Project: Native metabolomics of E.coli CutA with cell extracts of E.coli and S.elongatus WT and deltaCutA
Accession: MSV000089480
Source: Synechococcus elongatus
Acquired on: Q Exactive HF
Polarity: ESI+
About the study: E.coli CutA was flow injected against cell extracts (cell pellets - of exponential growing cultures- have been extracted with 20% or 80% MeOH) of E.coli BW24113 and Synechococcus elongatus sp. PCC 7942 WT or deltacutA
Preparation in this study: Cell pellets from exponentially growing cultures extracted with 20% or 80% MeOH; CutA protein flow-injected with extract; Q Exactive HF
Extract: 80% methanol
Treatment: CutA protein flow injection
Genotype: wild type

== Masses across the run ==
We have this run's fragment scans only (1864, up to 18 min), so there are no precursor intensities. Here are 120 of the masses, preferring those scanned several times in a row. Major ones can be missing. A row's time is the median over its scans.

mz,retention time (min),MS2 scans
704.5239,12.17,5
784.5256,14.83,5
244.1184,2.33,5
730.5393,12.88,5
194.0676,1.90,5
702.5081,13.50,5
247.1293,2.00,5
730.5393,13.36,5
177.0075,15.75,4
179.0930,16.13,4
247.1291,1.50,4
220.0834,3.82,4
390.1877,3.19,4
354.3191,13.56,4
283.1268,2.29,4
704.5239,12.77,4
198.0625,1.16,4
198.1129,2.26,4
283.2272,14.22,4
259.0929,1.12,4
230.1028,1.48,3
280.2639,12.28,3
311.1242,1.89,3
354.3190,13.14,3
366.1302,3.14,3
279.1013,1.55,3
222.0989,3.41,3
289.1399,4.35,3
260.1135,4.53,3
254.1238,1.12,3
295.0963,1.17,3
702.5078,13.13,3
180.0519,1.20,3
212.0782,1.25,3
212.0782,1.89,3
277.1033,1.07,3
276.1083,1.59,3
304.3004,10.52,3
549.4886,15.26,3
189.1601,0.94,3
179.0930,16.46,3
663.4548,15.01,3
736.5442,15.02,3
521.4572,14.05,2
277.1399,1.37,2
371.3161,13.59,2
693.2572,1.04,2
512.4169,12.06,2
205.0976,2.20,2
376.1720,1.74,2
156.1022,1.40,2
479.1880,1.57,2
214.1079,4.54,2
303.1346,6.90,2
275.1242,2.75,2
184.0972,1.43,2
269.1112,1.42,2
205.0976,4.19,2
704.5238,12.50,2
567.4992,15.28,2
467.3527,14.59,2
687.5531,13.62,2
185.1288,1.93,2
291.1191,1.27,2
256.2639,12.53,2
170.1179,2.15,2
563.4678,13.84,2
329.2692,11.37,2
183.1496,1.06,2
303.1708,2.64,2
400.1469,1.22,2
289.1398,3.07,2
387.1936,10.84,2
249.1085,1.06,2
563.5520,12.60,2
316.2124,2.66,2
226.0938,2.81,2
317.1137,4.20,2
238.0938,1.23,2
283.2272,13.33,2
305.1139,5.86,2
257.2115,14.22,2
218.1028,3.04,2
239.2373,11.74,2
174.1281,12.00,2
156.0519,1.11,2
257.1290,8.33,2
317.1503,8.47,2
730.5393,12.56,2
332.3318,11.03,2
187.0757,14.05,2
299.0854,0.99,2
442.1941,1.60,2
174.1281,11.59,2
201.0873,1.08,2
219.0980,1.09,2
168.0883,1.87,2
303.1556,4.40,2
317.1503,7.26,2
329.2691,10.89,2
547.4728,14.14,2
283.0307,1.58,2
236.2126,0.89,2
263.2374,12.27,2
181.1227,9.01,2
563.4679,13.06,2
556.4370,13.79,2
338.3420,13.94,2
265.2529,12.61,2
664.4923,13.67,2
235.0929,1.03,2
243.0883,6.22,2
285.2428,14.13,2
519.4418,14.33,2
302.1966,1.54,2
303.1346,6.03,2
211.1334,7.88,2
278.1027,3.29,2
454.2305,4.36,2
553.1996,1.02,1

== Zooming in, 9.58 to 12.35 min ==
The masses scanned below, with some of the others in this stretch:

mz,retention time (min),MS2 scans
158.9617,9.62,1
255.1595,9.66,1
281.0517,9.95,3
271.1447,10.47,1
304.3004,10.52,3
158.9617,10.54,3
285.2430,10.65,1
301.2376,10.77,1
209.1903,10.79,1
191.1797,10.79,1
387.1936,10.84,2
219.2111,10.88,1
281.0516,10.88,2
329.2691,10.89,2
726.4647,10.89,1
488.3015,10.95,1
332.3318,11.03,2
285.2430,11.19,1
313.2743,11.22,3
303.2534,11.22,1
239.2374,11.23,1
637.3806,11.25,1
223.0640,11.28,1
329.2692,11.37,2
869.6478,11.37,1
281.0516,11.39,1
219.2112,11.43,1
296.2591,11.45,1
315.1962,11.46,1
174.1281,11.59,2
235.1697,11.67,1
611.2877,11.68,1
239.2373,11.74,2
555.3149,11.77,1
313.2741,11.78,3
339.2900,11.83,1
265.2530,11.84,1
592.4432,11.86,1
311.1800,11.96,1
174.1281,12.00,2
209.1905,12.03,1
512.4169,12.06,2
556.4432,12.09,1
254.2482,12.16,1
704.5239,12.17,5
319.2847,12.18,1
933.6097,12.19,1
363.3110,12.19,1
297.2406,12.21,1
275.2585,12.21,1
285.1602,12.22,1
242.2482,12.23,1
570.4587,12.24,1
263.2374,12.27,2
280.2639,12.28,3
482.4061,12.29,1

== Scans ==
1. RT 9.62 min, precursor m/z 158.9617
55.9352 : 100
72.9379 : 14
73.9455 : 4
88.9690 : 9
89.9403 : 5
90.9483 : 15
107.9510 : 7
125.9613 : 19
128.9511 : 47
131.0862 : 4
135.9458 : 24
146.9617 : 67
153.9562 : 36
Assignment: Reads as salt cluster ion. Confidence 0.80.

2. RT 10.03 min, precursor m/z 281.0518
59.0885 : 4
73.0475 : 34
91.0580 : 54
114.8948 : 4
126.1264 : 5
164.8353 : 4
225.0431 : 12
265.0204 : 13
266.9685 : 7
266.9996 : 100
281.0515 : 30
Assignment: Reads as siloxane background ion. Confidence 0.95.

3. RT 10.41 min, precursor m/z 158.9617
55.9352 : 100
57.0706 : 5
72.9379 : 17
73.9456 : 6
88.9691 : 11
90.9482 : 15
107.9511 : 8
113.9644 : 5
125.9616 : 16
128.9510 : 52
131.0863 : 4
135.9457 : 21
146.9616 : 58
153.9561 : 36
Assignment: Reads as salt cluster ion. Confidence 0.80.

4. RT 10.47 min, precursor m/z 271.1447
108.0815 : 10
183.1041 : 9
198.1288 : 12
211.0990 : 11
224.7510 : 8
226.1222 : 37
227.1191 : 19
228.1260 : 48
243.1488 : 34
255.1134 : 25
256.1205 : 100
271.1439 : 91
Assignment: Likely formula C16H18N2O2 ([M+H]+, ion C16H19N2O2+).

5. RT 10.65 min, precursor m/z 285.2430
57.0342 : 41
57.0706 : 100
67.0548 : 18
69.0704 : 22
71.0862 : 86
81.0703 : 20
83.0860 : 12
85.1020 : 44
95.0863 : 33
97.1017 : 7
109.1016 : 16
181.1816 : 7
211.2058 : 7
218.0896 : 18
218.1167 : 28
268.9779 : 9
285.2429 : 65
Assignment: Likely formula C17H34O4 ([M+H-H2O]+, ion C17H33O3+). Confidence 0.84.
Peak formulas, by exact mass:
- 57.0342 C3H5O+
- 57.0706 C4H9+
- 67.0548 C5H7+
- 69.0704 C5H9+
- 71.0862 C5H11+
- 81.0703 C6H9+
- 83.0860 C6H11+
- 85.1020 C6H13+
- 95.0863 C7H11+
- 97.1017 C7H13+
- 109.1016 C8H13+
- 211.2058 C14H27O+ (loss of C3H6O2)
- 285.2429 precursor

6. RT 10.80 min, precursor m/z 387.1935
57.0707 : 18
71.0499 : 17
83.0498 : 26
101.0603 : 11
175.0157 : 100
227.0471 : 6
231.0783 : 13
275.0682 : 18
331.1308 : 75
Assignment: Tentative composition C21H27N2O5+. Confidence 0.75.
Peak formulas, by exact mass:
- 57.0707 C4H9+
- 71.0499 C4H7O+
- 83.0498 C5H7O+
- 101.0603 C5H9O2+
- 231.0783 C12H11N2O3+
- 275.0682 C13H11N2O5+
- 331.1308 C17H19N2O5+ (loss of C4H8)

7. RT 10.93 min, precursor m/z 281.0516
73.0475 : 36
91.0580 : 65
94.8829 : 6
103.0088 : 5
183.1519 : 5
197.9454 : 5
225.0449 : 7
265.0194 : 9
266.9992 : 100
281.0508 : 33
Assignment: Reads as siloxane background ion. Confidence 0.95.

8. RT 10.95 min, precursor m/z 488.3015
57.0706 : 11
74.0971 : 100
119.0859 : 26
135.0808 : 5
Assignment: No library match. Formula candidates: C28H42NO6+ 0.80. Assuming C28H42NO6+: peaks explained: 135.0808 C9H11O+, 119.0859 C9H11+, 74.0971 C4H12N+, 57.0706 C4H9+.

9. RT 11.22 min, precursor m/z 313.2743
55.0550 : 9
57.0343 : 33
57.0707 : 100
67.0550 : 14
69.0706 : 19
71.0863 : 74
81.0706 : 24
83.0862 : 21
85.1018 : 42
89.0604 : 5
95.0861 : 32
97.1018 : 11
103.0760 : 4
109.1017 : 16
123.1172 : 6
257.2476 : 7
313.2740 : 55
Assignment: Likely the lipid MG 16:0 (C19H38O4, [M+H-H2O]+). Confidence 0.84.
Peak formulas, by exact mass:
- 55.0550 C4H7+
- 57.0343 C3H5O+
- 57.0707 C4H9+
- 67.0550 C5H7+
- 69.0706 C5H9+
- 71.0863 C5H11+
- 81.0706 C6H9+
- 83.0862 C6H11+
- 85.1018 C6H13+
- 95.0861 C7H11+
- 97.1018 C7H13+
- 103.0760 C5H11O2+
- 109.1017 C8H13+
- 123.1172 C9H15+
- 257.2476 C16H33O2+ (loss of C3H4O)
- 313.2740 precursor

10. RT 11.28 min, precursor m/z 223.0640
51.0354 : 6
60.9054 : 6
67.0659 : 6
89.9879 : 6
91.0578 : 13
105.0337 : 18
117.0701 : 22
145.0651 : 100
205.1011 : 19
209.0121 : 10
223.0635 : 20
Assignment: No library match. No confident formula. Small ions: 145.0651 C10H9O+, 117.0701 C9H9+.

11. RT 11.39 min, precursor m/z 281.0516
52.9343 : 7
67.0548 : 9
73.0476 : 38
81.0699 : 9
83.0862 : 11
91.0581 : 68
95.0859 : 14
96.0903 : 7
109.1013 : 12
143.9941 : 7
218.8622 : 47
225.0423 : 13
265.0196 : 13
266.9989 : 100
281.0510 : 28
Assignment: Reads as siloxane background ion. Confidence 0.95.

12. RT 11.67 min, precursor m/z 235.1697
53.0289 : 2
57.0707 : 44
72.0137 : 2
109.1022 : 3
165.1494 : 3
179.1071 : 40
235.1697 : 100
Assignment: [M+H]+ of C15H22O2, probably 3,5-Ditert-butyl-4-hydroxybenzaldehyde, CC(C)(C)c1cc(C=O)cc(C(C)(C)C)c1O. Confidence 0.78.
Candidates for C15H22O2 [M+H]+, with the chance of each:
- 3,5-Ditert-butyl-4-hydroxybenzaldehyde, CC(C)(C)c1cc(C=O)cc(C(C)(C)C)c1O: 78%
- 3,5-Di-tert-butylsalicylaldehyde, CC(C)(C)c1cc(C=O)c(O)c(C(C)(C)C)c1: 9%
- something else: 13%
Peak formulas, by exact mass:
- 57.0707 C4H9+ (*C(C)(C)C)
- 109.1022 C8H13+
- 179.1071 C11H15O2+ (*c1cc(C=O)cc(C(C)(C)C)c1O)
- 235.1697 precursor

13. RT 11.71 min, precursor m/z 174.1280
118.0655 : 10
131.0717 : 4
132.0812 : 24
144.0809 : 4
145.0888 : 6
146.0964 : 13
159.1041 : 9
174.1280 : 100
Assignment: [M+H]+ of C12H15N, probably 2,2,4-Trimethyl-1,2-dihydroquinoline, CC1=CC(C)(C)Nc2ccccc21. Confidence 0.86. Class: Quinolines and derivatives.
Candidates for C12H15N [M+H]+, with the chance of each:
- 2,2,4-Trimethyl-1,2-dihydroquinoline, CC1=CC(C)(C)Nc2ccccc21: 86%
- something else: 14%
Peak formulas, by exact mass:
- 118.0655 C8H8N+ (loss of C4H8)
- 132.0812 C9H10N+ (loss of C3H6)
- 144.0809 C10H10N+ (loss of C2H6)
- 145.0888 C10H11N+•
- 146.0964 C10H12N+ (loss of C2H4)
- 159.1041 C11H13N+•
- 174.1280 precursor

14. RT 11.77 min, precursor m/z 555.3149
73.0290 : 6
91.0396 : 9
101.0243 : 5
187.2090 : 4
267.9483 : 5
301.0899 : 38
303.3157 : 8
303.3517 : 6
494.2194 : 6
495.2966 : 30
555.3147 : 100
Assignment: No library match. Formula candidates: C27H48NaO10+ 0.27. Small ions: 91.0396 C3H7O3+, 73.0290 C3H5O2+.

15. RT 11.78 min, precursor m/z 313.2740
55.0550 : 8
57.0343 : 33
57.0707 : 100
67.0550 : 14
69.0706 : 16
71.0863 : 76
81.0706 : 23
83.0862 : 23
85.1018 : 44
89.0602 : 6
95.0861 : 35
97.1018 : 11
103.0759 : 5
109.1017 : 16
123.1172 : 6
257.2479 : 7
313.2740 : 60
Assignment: Likely the lipid MG 16:0 (C19H38O4, [M+H-H2O]+). Confidence 0.84.
Peak formulas, by exact mass:
- 55.0550 C4H7+
- 57.0343 C3H5O+
- 57.0707 C4H9+
- 67.0550 C5H7+
- 69.0706 C5H9+
- 71.0863 C5H11+
- 81.0706 C6H9+
- 83.0862 C6H11+
- 85.1018 C6H13+
- 95.0861 C7H11+
- 97.1018 C7H13+
- 103.0759 C5H11O2+
- 109.1017 C8H13+
- 123.1172 C9H15+
- 257.2479 C16H33O2+ (loss of C3H4O)
- 313.2740 precursor

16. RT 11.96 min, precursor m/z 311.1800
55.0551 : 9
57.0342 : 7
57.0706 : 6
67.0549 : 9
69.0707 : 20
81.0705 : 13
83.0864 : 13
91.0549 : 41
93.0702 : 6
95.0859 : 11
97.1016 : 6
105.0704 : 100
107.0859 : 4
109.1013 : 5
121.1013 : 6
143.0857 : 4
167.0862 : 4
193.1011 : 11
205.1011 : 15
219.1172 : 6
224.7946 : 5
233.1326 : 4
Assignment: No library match. Formula candidates: C24H23+ 0.70. Assuming C24H23+: fragment formulas: 233.1326 C18H17+, 219.1172 C17H15+, 205.1011 C16H13+, 193.1011 C15H13+, 167.0862 C13H11+, 143.0857 C11H11+, 121.1013 C9H13+, 109.1013 C8H13+, 107.0859 C8H11+, 105.0704 C8H9+, 97.1016 C7H13+, 95.0859 C7H11+, 93.0702 C7H9+, 91.0549 C7H7+, 83.0864 C6H11+, 81.0705 C6H9+, 69.0707 C5H9+, 67.0549 C5H7+, 57.0706 C4H9+, 55.0551 C4H7+.

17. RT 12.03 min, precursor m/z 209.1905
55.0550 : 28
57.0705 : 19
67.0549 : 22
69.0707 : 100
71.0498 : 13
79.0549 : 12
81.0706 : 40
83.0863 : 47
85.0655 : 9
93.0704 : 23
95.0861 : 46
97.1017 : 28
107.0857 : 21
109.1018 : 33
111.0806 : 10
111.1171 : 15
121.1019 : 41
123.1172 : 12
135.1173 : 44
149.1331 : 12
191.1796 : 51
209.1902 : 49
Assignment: Likely formula C14H26O2 ([M+H-H2O]+, ion C14H25O+). Confidence 0.89.
Peak formulas, by exact mass:
- 55.0550 C4H7+
- 57.0705 C4H9+
- 67.0549 C5H7+
- 69.0707 C5H9+
- 71.0498 C4H7O+
- 79.0549 C6H7+
- 81.0706 C6H9+
- 83.0863 C6H11+
- 85.0655 C5H9O+
- 93.0704 C7H9+
- 95.0861 C7H11+
- 97.1017 C7H13+
- 107.0857 C8H11+
- 109.1018 C8H13+
- 111.0806 C7H11O+ (loss of C7H14)
- 111.1171 C8H15+ (loss of C6H10O)
- 121.1019 C9H13+ (loss of C5H12O)
- 123.1172 C9H15+ (loss of C5H10O)
- 135.1173 C10H15+ (loss of C4H10O)
- 149.1331 C11H17+ (loss of C3H8O)
- 191.1796 C14H23+ (loss of H2O)
- 209.1902 precursor

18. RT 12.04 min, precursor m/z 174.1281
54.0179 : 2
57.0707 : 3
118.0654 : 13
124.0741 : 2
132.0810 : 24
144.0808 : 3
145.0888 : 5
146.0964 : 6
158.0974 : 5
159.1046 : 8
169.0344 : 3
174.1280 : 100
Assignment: [M+H]+ of C12H15N, probably 2,2,4-Trimethyl-1,2-dihydroquinoline, CC1=CC(C)(C)Nc2ccccc21. Confidence 0.85.
Candidates for C12H15N [M+H]+, with the chance of each:
- 2,2,4-Trimethyl-1,2-dihydroquinoline, CC1=CC(C)(C)Nc2ccccc21: 85%
- something else: 15%
Peak formulas, by exact mass:
- 57.0707 C4H9+
- 118.0654 C8H8N+ (loss of C4H8)
- 132.0810 C9H10N+ (loss of C3H6)
- 144.0808 C10H10N+ (loss of C2H6)
- 145.0888 C10H11N+•
- 146.0964 C10H12N+ (loss of C2H4)
- 158.0974 C11H12N+ (loss of CH4)
- 159.1046 C11H13N+•
- 174.1280 precursor

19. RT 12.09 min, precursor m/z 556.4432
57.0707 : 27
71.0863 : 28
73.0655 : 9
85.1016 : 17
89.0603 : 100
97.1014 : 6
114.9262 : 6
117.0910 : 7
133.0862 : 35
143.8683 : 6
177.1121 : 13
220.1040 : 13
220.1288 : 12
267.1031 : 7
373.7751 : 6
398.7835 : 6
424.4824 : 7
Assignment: Tentatively Octaethylene glycol monododecyl ether, CCCCCCCCCCCCOCCOCCOCCOCCOCCOCCOCCOCCO or a related isomer (C28H58O9, [M+NH4]+). Confidence 0.56.
Peak formulas, by exact mass:
- 57.0707 C4H9+
- 71.0863 C5H11+
- 73.0655 C4H9O+
- 85.1016 C6H13+
- 89.0603 C4H9O2+
- 97.1014 C7H13+
- 117.0910 C6H13O2+
- 133.0862 C6H13O3+
- 177.1121 C8H17O4+

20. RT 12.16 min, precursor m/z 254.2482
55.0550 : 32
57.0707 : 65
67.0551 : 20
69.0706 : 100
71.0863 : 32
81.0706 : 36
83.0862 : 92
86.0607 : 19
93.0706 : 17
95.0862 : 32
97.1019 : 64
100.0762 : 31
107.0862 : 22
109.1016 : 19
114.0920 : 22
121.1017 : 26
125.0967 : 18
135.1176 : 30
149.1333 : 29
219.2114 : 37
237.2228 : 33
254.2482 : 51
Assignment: Likely formula C16H31NO ([M+H]+, ion C16H32NO+). Confidence 0.75.
Peak formulas, by exact mass:
- 55.0550 C4H7+
- 57.0707 C4H9+
- 67.0551 C5H7+
- 69.0706 C5H9+
- 71.0863 C5H11+
- 81.0706 C6H9+
- 83.0862 C6H11+
- 86.0607 C4H8NO+
- 93.0706 C7H9+
- 95.0862 C7H11+
- 97.1019 C7H13+
- 100.0762 C5H10NO+
- 107.0862 C8H11+
- 109.1016 C8H13+
- 114.0920 C6H12NO+
- 121.1017 C9H13+
- 125.0967 C8H13O+
- 135.1176 C10H15+
- 219.2114 C16H27+ (loss of H2O + NH3)
- 237.2228 C16H29O+ (loss of NH3)
- 254.2482 precursor

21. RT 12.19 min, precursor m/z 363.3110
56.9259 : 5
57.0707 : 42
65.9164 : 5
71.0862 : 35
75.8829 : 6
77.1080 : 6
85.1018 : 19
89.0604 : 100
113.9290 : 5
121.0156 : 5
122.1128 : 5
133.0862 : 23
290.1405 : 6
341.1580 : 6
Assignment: Tentatively 3,6,9,12-Tetraoxatetracosan-1-ol, CCCCCCCCCCCCOCCOCCOCCOCCO or a related isomer (C20H42O5, [M+H]+). Confidence 0.66.
Peak formulas, by exact mass:
- 57.0707 C4H9+
- 71.0862 C5H11+
- 85.1018 C6H13+

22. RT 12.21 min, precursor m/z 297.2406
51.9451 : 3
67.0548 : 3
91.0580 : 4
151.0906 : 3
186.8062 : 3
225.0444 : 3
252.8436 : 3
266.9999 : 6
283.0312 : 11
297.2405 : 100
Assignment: The ion is C16H34NaO3+. This ion alone may not settle the call.

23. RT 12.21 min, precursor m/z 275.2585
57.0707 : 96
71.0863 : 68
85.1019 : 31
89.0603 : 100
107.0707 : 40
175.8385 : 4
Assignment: [M+H]+ of C16H34O3; probably 2-(2-dodecoxyethoxy)ethanol, CCCCCCCCCCCCOCCOCCO or a near isomer. Confidence 0.77.
Peak formulas, by exact mass:
- 57.0707 C4H9+
- 71.0863 C5H11+
- 85.1019 C6H13+
- 107.0707 C4H11O3+

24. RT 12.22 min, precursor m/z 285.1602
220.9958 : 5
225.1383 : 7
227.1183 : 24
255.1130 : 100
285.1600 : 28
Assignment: Likely formula C17H20N2O2 ([M+H]+, ion C17H21N2O2+). Confidence 0.92.
Peak formulas, by exact mass:
- 227.1183 C14H15N2O+ (loss of C3H6O)
- 255.1130 C15H15N2O2+ (loss of C2H6)
- 285.1600 precursor

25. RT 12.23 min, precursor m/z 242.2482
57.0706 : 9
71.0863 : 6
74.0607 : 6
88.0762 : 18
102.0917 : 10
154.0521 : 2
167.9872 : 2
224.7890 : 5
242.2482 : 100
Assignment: Likely formula C15H31NO ([M+H]+, ion C15H32NO+). Confidence 0.98.
Candidates for C15H31NO [M+H]+, with the chance of each:
- Pentadecanamide, CCCCCCCCCCCCCCC(N)=O: 19%
- 4-undecylmorpholine, CCCCCCCCCCCN1CCOCC1: 18%
- something else: 63%
Peak formulas, by exact mass:
- 57.0706 C4H9+
- 71.0863 C5H11+
- 74.0607 C3H8NO+
- 88.0762 C4H10NO+
- 102.0917 C5H12NO+
- 242.2482 precursor

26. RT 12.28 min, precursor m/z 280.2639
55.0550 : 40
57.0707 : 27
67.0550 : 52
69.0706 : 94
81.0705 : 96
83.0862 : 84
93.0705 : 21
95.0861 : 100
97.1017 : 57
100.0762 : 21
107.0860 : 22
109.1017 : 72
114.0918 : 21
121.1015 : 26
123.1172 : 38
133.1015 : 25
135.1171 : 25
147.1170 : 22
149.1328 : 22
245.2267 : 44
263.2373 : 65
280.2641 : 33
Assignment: The ion is C18H34NO+. Confidence 1.00. Class: Fatty Acyls.
Peak formulas, by exact mass:
- 55.0550 C4H7+
- 57.0707 C4H9+
- 67.0550 C5H7+
- 69.0706 C5H9+
- 81.0705 C6H9+
- 83.0862 C6H11+
- 93.0705 C7H9+
- 95.0861 C7H11+
- 97.1017 C7H13+
- 100.0762 C5H10NO+
- 107.0860 C8H11+
- 109.1017 C8H13+
- 114.0918 C6H12NO+
- 121.1015 C9H13+
- 123.1172 C9H15+
- 133.1015 C10H13+
- 135.1171 C10H15+
- 147.1170 C11H15+
- 149.1328 C11H17+
- 245.2267 C18H29+ (loss of H2O + NH3)
- 263.2373 C18H31O+ (loss of NH3)
- 280.2641 precursor

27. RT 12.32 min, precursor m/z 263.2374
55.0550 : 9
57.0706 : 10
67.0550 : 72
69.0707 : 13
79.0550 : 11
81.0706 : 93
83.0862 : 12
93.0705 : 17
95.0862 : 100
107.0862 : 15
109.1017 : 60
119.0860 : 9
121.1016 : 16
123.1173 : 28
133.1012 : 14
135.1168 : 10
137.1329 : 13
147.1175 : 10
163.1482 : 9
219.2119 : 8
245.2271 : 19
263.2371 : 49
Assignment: The ion is C18H31O+. Confidence 1.00.
Peak formulas, by exact mass:
- 55.0550 C4H7+
- 57.0706 C4H9+
- 67.0550 C5H7+
- 69.0707 C5H9+
- 79.0550 C6H7+
- 81.0706 C6H9+
- 83.0862 C6H11+
- 93.0705 C7H9+
- 95.0862 C7H11+
- 107.0862 C8H11+
- 109.1017 C8H13+
- 119.0860 C9H11+
- 121.1016 C9H13+
- 123.1173 C9H15+
- 133.1012 C10H13+
- 135.1168 C10H15+
- 137.1329 C10H17+
- 147.1175 C11H15+
- 163.1482 C12H19+
- 219.2119 C16H27+ (loss of C2H4O)
- 245.2271 C18H29+ (loss of H2O)
- 263.2371 precursor

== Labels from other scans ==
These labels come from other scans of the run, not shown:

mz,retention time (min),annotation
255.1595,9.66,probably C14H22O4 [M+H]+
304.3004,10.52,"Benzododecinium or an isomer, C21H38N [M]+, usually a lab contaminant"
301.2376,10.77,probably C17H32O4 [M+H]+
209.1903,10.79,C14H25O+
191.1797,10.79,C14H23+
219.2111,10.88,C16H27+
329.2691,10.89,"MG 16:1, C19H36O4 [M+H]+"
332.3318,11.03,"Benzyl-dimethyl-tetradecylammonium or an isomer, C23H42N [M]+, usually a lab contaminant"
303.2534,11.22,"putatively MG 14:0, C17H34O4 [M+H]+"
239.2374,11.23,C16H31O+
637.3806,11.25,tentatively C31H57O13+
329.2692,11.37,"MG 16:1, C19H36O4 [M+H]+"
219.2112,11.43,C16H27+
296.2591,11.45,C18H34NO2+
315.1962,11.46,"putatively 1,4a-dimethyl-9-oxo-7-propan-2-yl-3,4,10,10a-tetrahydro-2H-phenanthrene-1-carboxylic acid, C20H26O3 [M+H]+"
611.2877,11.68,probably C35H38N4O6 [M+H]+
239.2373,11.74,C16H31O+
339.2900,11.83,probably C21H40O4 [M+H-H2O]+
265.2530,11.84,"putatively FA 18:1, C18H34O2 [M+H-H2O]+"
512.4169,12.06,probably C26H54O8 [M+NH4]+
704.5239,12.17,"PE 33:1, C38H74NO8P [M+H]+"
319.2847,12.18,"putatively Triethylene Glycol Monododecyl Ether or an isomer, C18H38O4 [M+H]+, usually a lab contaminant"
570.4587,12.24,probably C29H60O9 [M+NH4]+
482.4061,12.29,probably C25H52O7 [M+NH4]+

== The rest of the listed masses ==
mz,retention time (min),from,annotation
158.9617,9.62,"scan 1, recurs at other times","probably a salt cluster ion (perhaps background, or a peak's tail)"
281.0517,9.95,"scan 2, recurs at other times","probably a siloxane background ion (perhaps background, or a peak's tail)"
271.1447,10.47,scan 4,probably C16H18N2O2 [M+H]+
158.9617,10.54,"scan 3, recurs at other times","probably a salt cluster ion (perhaps background, or a peak's tail)"
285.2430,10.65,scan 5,probably C17H34O4 [M+H-H2O]+
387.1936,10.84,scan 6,tentatively C21H27N2O5+
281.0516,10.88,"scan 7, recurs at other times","probably a siloxane background ion (perhaps background, or a peak's tail)"
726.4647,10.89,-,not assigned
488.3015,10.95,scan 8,not assigned
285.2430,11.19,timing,probably [M+H-H2O]+ of the molecule that gives 303.2534 (putatively MG 14:0)
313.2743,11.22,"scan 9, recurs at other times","likely MG 16:0, C19H38O4 [M+H-H2O]+ (perhaps background, or a peak's tail)"
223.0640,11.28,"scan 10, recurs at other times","not assigned (perhaps background, or a peak's tail)"
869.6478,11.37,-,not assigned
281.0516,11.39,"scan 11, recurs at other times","probably a siloxane background ion (perhaps background, or a peak's tail)"
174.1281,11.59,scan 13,"likely 2,2,4-Trimethyl-1,2-dihydroquinoline, C12H15N [M+H]+, usually a lab contaminant"
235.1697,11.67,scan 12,"likely 3,5-Ditert-butyl-4-hydroxybenzaldehyde, C15H22O2 [M+H]+, usually a lab contaminant"
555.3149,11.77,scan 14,not assigned
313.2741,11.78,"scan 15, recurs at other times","likely MG 16:0, C19H38O4 [M+H-H2O]+ (perhaps background, or a peak's tail)"
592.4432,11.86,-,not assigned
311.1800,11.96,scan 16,not assigned
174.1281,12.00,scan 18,"likely 2,2,4-Trimethyl-1,2-dihydroquinoline, C12H15N [M+H]+, usually a lab contaminant"
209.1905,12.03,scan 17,probably C14H26O2 [M+H-H2O]+
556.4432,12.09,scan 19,"tentatively Octaethylene glycol monododecyl ether or an isomer, C28H58O9 [M+NH4]+, usually a lab contaminant"
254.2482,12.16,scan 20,probably C16H31NO [M+H]+
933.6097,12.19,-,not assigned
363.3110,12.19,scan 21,"tentatively 3,6,9,12-Tetraoxatetracosan-1-ol or an isomer, C20H42O5 [M+H]+, usually a lab contaminant"
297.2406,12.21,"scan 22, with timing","probably [M+Na]+ of the molecule that gives 275.2585 (likely 2-(2-dodecoxyethoxy)ethanol or an isomer), usually a lab contaminant"
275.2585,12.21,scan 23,"likely 2-(2-dodecoxyethoxy)ethanol or an isomer, C16H34O3 [M+H]+, usually a lab contaminant"
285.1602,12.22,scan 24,probably C17H20N2O2 [M+H]+
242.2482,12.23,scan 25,probably C15H31NO [M+H]+
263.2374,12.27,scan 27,C18H31O+
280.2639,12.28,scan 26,C18H34NO+

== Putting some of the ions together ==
- At 11.22 min, 2 masses probably come from one molecule, putatively MG 14:0 (C17H34O4): 303.2534 [M+H]+ and 285.2430 [M+H-H2O]+.
- At 12.21 min, 2 masses probably come from one molecule, likely 2-(2-dodecoxyethoxy)ethanol or an isomer (C16H34O3), usually a lab contaminant: 275.2585 [M+H]+ and 297.2406 [M+Na]+.